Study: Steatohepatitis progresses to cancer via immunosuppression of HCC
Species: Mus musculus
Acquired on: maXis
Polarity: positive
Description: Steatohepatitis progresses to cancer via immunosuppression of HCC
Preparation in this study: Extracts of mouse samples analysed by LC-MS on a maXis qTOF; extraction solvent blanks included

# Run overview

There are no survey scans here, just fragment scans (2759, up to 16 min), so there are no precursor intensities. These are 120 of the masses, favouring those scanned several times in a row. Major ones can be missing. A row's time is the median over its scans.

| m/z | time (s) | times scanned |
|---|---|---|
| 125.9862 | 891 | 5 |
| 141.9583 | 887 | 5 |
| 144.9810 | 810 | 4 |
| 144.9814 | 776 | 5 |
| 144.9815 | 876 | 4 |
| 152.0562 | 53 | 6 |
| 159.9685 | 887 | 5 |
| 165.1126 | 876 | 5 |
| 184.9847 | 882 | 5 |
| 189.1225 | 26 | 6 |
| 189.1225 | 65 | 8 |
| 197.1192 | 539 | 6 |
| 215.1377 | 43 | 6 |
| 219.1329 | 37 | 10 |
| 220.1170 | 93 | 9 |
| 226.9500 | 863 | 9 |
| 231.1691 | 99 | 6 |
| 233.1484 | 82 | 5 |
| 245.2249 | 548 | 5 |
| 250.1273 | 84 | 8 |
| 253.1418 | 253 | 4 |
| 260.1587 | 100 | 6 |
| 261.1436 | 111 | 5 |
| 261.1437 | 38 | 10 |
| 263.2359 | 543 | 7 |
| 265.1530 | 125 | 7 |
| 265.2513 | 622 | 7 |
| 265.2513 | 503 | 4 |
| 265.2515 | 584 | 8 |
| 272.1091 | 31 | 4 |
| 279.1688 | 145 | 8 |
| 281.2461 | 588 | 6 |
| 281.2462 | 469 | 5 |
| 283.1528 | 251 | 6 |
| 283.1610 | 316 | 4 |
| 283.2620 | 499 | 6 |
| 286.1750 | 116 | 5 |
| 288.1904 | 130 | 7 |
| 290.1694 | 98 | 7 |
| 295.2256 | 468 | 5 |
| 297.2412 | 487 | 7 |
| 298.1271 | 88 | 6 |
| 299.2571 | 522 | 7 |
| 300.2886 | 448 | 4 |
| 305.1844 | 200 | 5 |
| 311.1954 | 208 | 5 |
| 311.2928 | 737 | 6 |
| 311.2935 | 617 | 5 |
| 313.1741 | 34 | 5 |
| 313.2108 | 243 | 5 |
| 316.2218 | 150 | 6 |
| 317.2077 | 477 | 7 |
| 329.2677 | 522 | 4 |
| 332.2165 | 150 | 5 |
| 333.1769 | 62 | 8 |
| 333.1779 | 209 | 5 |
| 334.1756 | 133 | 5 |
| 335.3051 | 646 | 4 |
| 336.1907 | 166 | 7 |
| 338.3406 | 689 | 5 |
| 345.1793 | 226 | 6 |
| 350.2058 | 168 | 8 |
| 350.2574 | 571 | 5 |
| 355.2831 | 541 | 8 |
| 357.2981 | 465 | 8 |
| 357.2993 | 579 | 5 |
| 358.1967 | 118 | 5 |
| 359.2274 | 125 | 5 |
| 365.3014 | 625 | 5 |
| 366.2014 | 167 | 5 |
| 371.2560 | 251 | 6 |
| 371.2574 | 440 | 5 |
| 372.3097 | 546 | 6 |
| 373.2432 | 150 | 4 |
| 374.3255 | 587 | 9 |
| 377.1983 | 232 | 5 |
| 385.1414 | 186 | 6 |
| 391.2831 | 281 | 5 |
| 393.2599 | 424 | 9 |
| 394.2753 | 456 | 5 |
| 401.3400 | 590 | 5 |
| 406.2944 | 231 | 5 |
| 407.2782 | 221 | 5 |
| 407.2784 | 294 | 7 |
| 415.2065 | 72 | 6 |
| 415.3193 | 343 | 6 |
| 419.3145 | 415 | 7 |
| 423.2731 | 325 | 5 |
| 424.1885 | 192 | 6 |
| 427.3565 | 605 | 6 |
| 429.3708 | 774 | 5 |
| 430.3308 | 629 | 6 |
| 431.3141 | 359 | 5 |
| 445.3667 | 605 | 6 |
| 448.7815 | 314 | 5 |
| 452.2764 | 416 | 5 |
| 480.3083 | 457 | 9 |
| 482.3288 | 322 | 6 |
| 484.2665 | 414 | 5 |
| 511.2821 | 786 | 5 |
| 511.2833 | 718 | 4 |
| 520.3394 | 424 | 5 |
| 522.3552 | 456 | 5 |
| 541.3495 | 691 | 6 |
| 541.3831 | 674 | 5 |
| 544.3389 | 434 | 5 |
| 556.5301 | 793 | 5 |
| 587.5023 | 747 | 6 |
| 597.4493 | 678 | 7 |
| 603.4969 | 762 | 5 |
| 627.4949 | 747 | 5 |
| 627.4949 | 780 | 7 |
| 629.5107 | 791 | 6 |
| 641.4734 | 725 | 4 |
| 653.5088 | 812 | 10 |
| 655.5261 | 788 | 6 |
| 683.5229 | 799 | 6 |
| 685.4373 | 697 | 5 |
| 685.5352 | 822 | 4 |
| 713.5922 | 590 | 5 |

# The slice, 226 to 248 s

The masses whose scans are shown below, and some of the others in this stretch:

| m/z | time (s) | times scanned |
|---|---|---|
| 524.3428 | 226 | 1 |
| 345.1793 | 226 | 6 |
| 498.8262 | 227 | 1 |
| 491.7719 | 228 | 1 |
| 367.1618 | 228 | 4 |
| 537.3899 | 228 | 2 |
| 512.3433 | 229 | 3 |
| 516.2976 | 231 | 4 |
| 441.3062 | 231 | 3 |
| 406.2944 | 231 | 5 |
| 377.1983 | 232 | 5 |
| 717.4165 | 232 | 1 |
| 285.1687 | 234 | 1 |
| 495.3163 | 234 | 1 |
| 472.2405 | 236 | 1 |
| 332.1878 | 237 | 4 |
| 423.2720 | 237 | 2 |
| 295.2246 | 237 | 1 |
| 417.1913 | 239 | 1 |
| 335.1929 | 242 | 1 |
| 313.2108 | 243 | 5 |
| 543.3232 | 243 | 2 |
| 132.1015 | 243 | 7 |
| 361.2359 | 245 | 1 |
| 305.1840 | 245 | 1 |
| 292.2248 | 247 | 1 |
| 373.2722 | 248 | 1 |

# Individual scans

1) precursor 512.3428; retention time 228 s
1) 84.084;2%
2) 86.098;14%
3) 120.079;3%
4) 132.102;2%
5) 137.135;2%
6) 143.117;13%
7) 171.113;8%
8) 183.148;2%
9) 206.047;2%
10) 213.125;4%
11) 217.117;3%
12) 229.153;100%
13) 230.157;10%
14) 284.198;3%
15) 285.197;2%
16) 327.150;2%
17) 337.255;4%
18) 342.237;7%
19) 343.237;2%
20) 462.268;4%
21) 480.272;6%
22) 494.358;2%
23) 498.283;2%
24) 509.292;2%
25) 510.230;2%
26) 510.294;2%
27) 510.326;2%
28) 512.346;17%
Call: Ion C25H46N5O6+, likely [M+H]+ of C25H45N5O6; structure open. (p = 0.94).
Assigned peaks: 143.117 C7H15N2O+; 171.113 C8H15N2O2+; 229.153 C11H21N2O3+; 512.346 C25H46N5O6+ precursor

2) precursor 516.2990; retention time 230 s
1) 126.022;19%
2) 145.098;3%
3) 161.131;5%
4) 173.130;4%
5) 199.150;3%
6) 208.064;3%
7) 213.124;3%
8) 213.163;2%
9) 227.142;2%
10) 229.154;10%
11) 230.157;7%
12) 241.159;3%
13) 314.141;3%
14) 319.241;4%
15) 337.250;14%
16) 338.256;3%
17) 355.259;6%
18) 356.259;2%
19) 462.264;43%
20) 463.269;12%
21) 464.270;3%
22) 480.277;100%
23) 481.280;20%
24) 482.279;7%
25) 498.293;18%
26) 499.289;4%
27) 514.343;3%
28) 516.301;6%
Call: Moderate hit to taurohyocholic acid, CC(CCC(=O)NCCS(=O)(=O)O)C1CCC2C3C(O)C(O)C4CC(O)CCC4(C)C3CCC12C; C26H45NO7S as [M+H]+. The formula is firmer than the structure.
Assigned peaks: 126.022 C2H8NO3S+; 319.241 C24H31+; 337.250 C24H33O+; 355.259 C24H35O2+; 462.264 C26H40NO4S+ loss of 3 H2O; 480.277 C26H42NO5S+ loss of 2 H2O; 516.301 C26H46NO7S+ precursor

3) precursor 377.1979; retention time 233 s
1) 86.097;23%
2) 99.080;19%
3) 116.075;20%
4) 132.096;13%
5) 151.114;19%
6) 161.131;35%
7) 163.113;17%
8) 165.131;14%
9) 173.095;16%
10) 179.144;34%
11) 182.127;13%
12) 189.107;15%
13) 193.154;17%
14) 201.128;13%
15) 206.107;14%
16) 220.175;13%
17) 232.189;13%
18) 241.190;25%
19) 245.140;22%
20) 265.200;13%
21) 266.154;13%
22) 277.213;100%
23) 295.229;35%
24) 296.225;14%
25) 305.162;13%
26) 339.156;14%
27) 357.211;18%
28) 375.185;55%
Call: Fragments with one fitting formula: 86.097 C5H12N+. Possible markers: 86.097 (leucine or isoleucine immonium).

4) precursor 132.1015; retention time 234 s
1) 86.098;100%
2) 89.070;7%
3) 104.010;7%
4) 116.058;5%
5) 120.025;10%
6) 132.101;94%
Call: Composition C6H14NO2+; not identified further. A better scan would help confirm this.

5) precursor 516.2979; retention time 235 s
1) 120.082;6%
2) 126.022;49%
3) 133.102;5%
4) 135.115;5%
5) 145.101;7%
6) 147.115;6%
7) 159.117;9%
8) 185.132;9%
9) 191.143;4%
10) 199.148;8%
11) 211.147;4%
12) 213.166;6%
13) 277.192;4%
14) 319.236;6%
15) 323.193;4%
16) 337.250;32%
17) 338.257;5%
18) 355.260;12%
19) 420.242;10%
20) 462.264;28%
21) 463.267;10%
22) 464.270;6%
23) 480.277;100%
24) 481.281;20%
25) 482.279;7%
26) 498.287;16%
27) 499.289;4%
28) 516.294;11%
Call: Tentatively taurohyocholic acid, CC(CCC(=O)NCCS(=O)(=O)O)C1CCC2C3C(O)C(O)C4CC(O)CCC4(C)C3CCC12C (C26H45NO7S, [M+H]+). (p = 0.55).
Ranked candidates for C26H45NO7S [M+H]+: taurohyocholic acid, CC(CCC(=O)NCCS(=O)(=O)O)C1CCC2C3C(O)C(O)C4CC(O)CCC4(C)C3CCC12C: 0.55; CC(CCC(=O)NCCS(=O)(=O)O)C1CCC2C3CC(O)C4CC(O)CCC4(C)C3CC(O)C12C: 0.07; CC(CCC(=O)NCCS(=O)(=O)O)C1CCC2C3(O)CCC4CC(O)CCC4(C)C3CC(O)C12C: 0.05; other: 0.33
Assigned peaks: 120.082 C5H14NS+; 126.022 C2H8NO3S+; 133.102 C10H13+; 135.115 C10H15+; 145.101 C11H13+; 159.117 C12H15+; 185.132 C14H17+; 191.143 C13H19O+; 199.148 C15H19+; 211.147 C16H19+; 213.166 C13H25S+; 277.192 C21H25+; 337.250 C24H33O+; 355.260 C24H35O2+; 420.242 C20H38NO6S+ loss of C6H8O; 462.264 C26H40NO4S+ loss of 3 H2O; 480.277 C26H42NO5S+ loss of 2 H2O; 498.287 C26H44NO6S+ loss of H2O; 516.294 C26H46NO7S+ precursor

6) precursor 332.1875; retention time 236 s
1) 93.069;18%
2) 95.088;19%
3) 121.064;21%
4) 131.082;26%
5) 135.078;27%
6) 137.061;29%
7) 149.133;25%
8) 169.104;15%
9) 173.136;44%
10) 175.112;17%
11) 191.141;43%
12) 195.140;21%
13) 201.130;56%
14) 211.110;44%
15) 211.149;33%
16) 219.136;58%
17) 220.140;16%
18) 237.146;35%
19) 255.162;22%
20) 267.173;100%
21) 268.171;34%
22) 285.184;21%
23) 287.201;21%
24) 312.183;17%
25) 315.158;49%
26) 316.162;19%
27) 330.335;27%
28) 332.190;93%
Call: Losses from the precursor: HF to 312.183, CH2O2 + H2O to 268.171. Fragments with one fitting formula: 149.133 C11H17+.

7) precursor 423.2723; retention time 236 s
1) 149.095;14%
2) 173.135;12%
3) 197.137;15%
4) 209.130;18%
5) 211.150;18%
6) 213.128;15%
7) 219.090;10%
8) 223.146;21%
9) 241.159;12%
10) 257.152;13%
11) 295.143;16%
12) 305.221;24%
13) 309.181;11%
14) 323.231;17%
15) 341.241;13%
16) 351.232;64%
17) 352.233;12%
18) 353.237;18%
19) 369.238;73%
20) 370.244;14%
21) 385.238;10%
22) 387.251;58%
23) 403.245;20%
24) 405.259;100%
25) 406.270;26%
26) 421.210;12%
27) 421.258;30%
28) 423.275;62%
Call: Composition C24H39O6+; not identified further. (p = 0.93). Likely class: Steroids and steroid derivatives.
Ranked candidates for C24H38O6 [M+H]+: CC(CCC(=O)O)C1CCC2C3C(O)CC4CC(O)CCC4(C)C3C(=O)C(O)C12C: 0.09; CC(CCC(=O)O)C1CCC2C3C(=O)C(O)C4CC(O)CCC4(C)C3CC(O)C12C: 0.05; CC(CCC(=O)O)C1CCC2C3C(O)CC4CC(O)CCC4(C)C3(O)CC(=O)C12C: 0.05; other: 0.81
Assigned peaks: 149.095 C10H13O+; 209.130 C16H17+; 213.128 C15H17O+; 223.146 C17H19+; 351.232 C24H31O2+; 369.238 C24H33O3+ loss of 3 H2O; 387.251 C24H35O4+ loss of 2 H2O; 405.259 C24H37O5+ loss of H2O; 423.275 C24H39O6+ precursor

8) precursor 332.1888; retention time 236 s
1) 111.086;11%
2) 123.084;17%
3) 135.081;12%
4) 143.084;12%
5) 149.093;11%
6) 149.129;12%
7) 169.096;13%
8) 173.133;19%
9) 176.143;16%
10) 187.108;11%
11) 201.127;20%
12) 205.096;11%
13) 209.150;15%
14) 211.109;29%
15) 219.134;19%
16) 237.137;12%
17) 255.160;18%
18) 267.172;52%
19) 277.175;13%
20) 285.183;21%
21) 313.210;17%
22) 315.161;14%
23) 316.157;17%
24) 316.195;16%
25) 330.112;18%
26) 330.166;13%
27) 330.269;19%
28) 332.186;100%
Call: Ion formula probably C16H30NO4S+. A better scan would help confirm this.

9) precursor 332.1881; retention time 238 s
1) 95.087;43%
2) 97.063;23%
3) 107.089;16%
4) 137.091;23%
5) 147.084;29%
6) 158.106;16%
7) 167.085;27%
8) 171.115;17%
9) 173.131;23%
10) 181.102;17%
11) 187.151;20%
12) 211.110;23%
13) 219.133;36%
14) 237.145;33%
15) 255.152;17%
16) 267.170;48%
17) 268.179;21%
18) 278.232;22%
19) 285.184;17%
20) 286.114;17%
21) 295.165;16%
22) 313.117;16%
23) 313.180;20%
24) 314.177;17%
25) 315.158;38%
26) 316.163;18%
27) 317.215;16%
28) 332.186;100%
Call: Ion formula probably C16H30NO4S+. A better scan would help confirm this. Some main peaks are unassigned, so the spectrum may be mixed.

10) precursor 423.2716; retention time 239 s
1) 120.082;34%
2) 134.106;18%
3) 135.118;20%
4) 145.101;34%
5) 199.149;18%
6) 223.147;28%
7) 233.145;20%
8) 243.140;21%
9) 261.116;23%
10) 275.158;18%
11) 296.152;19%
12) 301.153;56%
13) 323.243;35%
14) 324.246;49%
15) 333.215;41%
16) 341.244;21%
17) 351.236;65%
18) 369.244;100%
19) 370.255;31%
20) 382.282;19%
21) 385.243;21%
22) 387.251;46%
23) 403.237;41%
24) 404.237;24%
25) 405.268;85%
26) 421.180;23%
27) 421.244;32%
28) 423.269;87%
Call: Losses from the precursor: 2 H2O to 387.251. Fragments with one fitting formula: 145.101 C11H13+, 135.118 C10H15+.

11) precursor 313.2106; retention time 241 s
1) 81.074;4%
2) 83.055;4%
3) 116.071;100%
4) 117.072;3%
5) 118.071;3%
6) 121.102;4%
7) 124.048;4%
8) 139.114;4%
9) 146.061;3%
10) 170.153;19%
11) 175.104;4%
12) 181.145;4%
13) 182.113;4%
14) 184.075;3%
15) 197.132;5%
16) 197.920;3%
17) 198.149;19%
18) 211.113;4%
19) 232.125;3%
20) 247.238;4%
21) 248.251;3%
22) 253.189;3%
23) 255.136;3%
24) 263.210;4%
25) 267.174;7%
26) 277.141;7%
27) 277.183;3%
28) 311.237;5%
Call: Ion formula probably C16H29N2O4+. (p = 0.60).
Assigned peaks: 116.071 C5H10NO2+; 170.153 C10H20NO+; 197.132 C15H17+; 198.149 C11H20NO2+

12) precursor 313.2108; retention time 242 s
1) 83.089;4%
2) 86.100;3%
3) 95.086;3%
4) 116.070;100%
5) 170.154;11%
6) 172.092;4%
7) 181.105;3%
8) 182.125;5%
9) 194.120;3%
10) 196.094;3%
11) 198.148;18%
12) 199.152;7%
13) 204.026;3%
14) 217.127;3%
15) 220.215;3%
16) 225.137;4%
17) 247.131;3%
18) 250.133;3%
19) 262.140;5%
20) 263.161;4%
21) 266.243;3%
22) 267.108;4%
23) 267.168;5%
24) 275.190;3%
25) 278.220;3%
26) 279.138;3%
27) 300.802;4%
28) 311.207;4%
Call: Ion C16H29N2O4+, likely [M+H]+ of C16H28N2O4; structure open. (p = 0.83).
Assigned peaks: 116.070 C5H10NO2+; 170.154 C10H20NO+; 198.148 C11H20NO2+; 267.168 C14H23N2O3+ loss of C2H6O

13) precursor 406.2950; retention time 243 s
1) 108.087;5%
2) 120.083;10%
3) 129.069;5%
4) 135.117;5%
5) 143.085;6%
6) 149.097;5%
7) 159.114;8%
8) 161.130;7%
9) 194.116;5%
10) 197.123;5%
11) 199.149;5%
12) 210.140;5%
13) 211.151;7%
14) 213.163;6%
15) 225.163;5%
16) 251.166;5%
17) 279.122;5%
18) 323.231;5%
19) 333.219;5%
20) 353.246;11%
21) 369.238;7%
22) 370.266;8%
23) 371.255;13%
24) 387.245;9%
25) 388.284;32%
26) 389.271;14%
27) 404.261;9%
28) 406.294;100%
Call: Composition C24H40NO4+; not identified further.

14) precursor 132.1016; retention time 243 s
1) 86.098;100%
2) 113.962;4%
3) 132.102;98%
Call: Ion formula probably C6H14NO2+. A better scan would help confirm this.

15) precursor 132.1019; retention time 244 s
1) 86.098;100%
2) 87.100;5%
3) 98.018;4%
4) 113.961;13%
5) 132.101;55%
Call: Composition C6H14NO2+; not identified further. A better scan would help confirm this.

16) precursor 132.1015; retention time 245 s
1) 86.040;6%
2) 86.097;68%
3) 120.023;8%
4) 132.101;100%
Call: Ion C6H14NO2+, likely [M+H]+ of C6H13NO2; structure open. (p = 0.95).
Assigned peaks: 86.097 C5H12N+ loss of CH2O2; 132.101 C6H14NO2+ precursor

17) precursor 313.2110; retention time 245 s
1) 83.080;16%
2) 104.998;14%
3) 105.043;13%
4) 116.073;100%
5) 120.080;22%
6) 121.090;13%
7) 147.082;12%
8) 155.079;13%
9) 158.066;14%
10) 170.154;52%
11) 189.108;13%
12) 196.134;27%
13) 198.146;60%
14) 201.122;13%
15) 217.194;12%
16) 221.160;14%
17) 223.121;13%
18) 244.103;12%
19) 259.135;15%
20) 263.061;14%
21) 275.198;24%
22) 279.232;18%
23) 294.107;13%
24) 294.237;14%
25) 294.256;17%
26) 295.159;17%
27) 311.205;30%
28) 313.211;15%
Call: Composition C16H29N2O4+; not identified further. A better scan would help confirm this. Some main peaks are unassigned, so the spectrum may be mixed.

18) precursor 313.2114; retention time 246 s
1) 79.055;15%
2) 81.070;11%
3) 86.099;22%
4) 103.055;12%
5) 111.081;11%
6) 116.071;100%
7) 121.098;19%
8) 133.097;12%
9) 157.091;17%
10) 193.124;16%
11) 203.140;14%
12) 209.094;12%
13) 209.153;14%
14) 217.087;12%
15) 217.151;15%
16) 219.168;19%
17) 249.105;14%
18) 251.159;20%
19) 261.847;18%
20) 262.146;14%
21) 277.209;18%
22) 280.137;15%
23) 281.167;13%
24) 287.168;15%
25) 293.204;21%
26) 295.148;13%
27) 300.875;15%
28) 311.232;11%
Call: Ion formula probably C16H29N2O4+. A better scan would help confirm this. Some main peaks are unassigned, so the spectrum may be mixed.

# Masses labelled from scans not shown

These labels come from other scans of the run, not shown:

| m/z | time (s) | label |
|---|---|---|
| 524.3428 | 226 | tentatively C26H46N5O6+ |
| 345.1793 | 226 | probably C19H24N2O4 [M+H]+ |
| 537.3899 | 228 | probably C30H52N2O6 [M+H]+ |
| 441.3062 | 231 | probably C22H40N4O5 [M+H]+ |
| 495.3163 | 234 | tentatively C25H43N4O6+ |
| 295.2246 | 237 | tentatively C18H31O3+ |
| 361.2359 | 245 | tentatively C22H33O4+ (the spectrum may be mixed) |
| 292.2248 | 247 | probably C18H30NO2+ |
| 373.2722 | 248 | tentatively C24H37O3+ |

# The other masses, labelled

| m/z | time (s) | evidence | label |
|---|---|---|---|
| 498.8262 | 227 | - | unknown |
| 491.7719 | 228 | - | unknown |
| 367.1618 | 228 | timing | probably [M+Na]+ of the molecule that gives 345.1793 (C19H24N2O4) |
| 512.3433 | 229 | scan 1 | probably C25H45N5O6 [M+H]+ |
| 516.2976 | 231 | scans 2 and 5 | tentatively taurohyocholic acid or an isomer, C26H45NO7S [M+H]+ |
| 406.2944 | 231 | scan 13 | probably C24H40NO4+ |
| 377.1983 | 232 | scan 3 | unknown |
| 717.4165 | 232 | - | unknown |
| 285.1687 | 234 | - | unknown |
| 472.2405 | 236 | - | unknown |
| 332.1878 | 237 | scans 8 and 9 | tentatively C16H30NO4S+ |
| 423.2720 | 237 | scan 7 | C24H39O6+ |
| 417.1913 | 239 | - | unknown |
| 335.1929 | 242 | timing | probably [M+Na]+ of the molecule that gives 313.2108 (C16H28N2O4) |
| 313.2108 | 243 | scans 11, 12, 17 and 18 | probably C16H28N2O4 [M+H]+ |
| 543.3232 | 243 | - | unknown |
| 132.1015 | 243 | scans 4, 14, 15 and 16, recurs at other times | probably C6H13NO2 [M+H]+ (perhaps background, or a peak's tail) |
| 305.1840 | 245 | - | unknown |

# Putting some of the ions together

- At 226 s, 2 masses probably come from one molecule, C19H24N2O4: 345.1793 [M+H]+ and 367.1618 [M+Na]+.
- At 243 s, 2 masses probably come from one molecule, C16H28N2O4: 313.2108 [M+H]+ and 335.1929 [M+Na]+.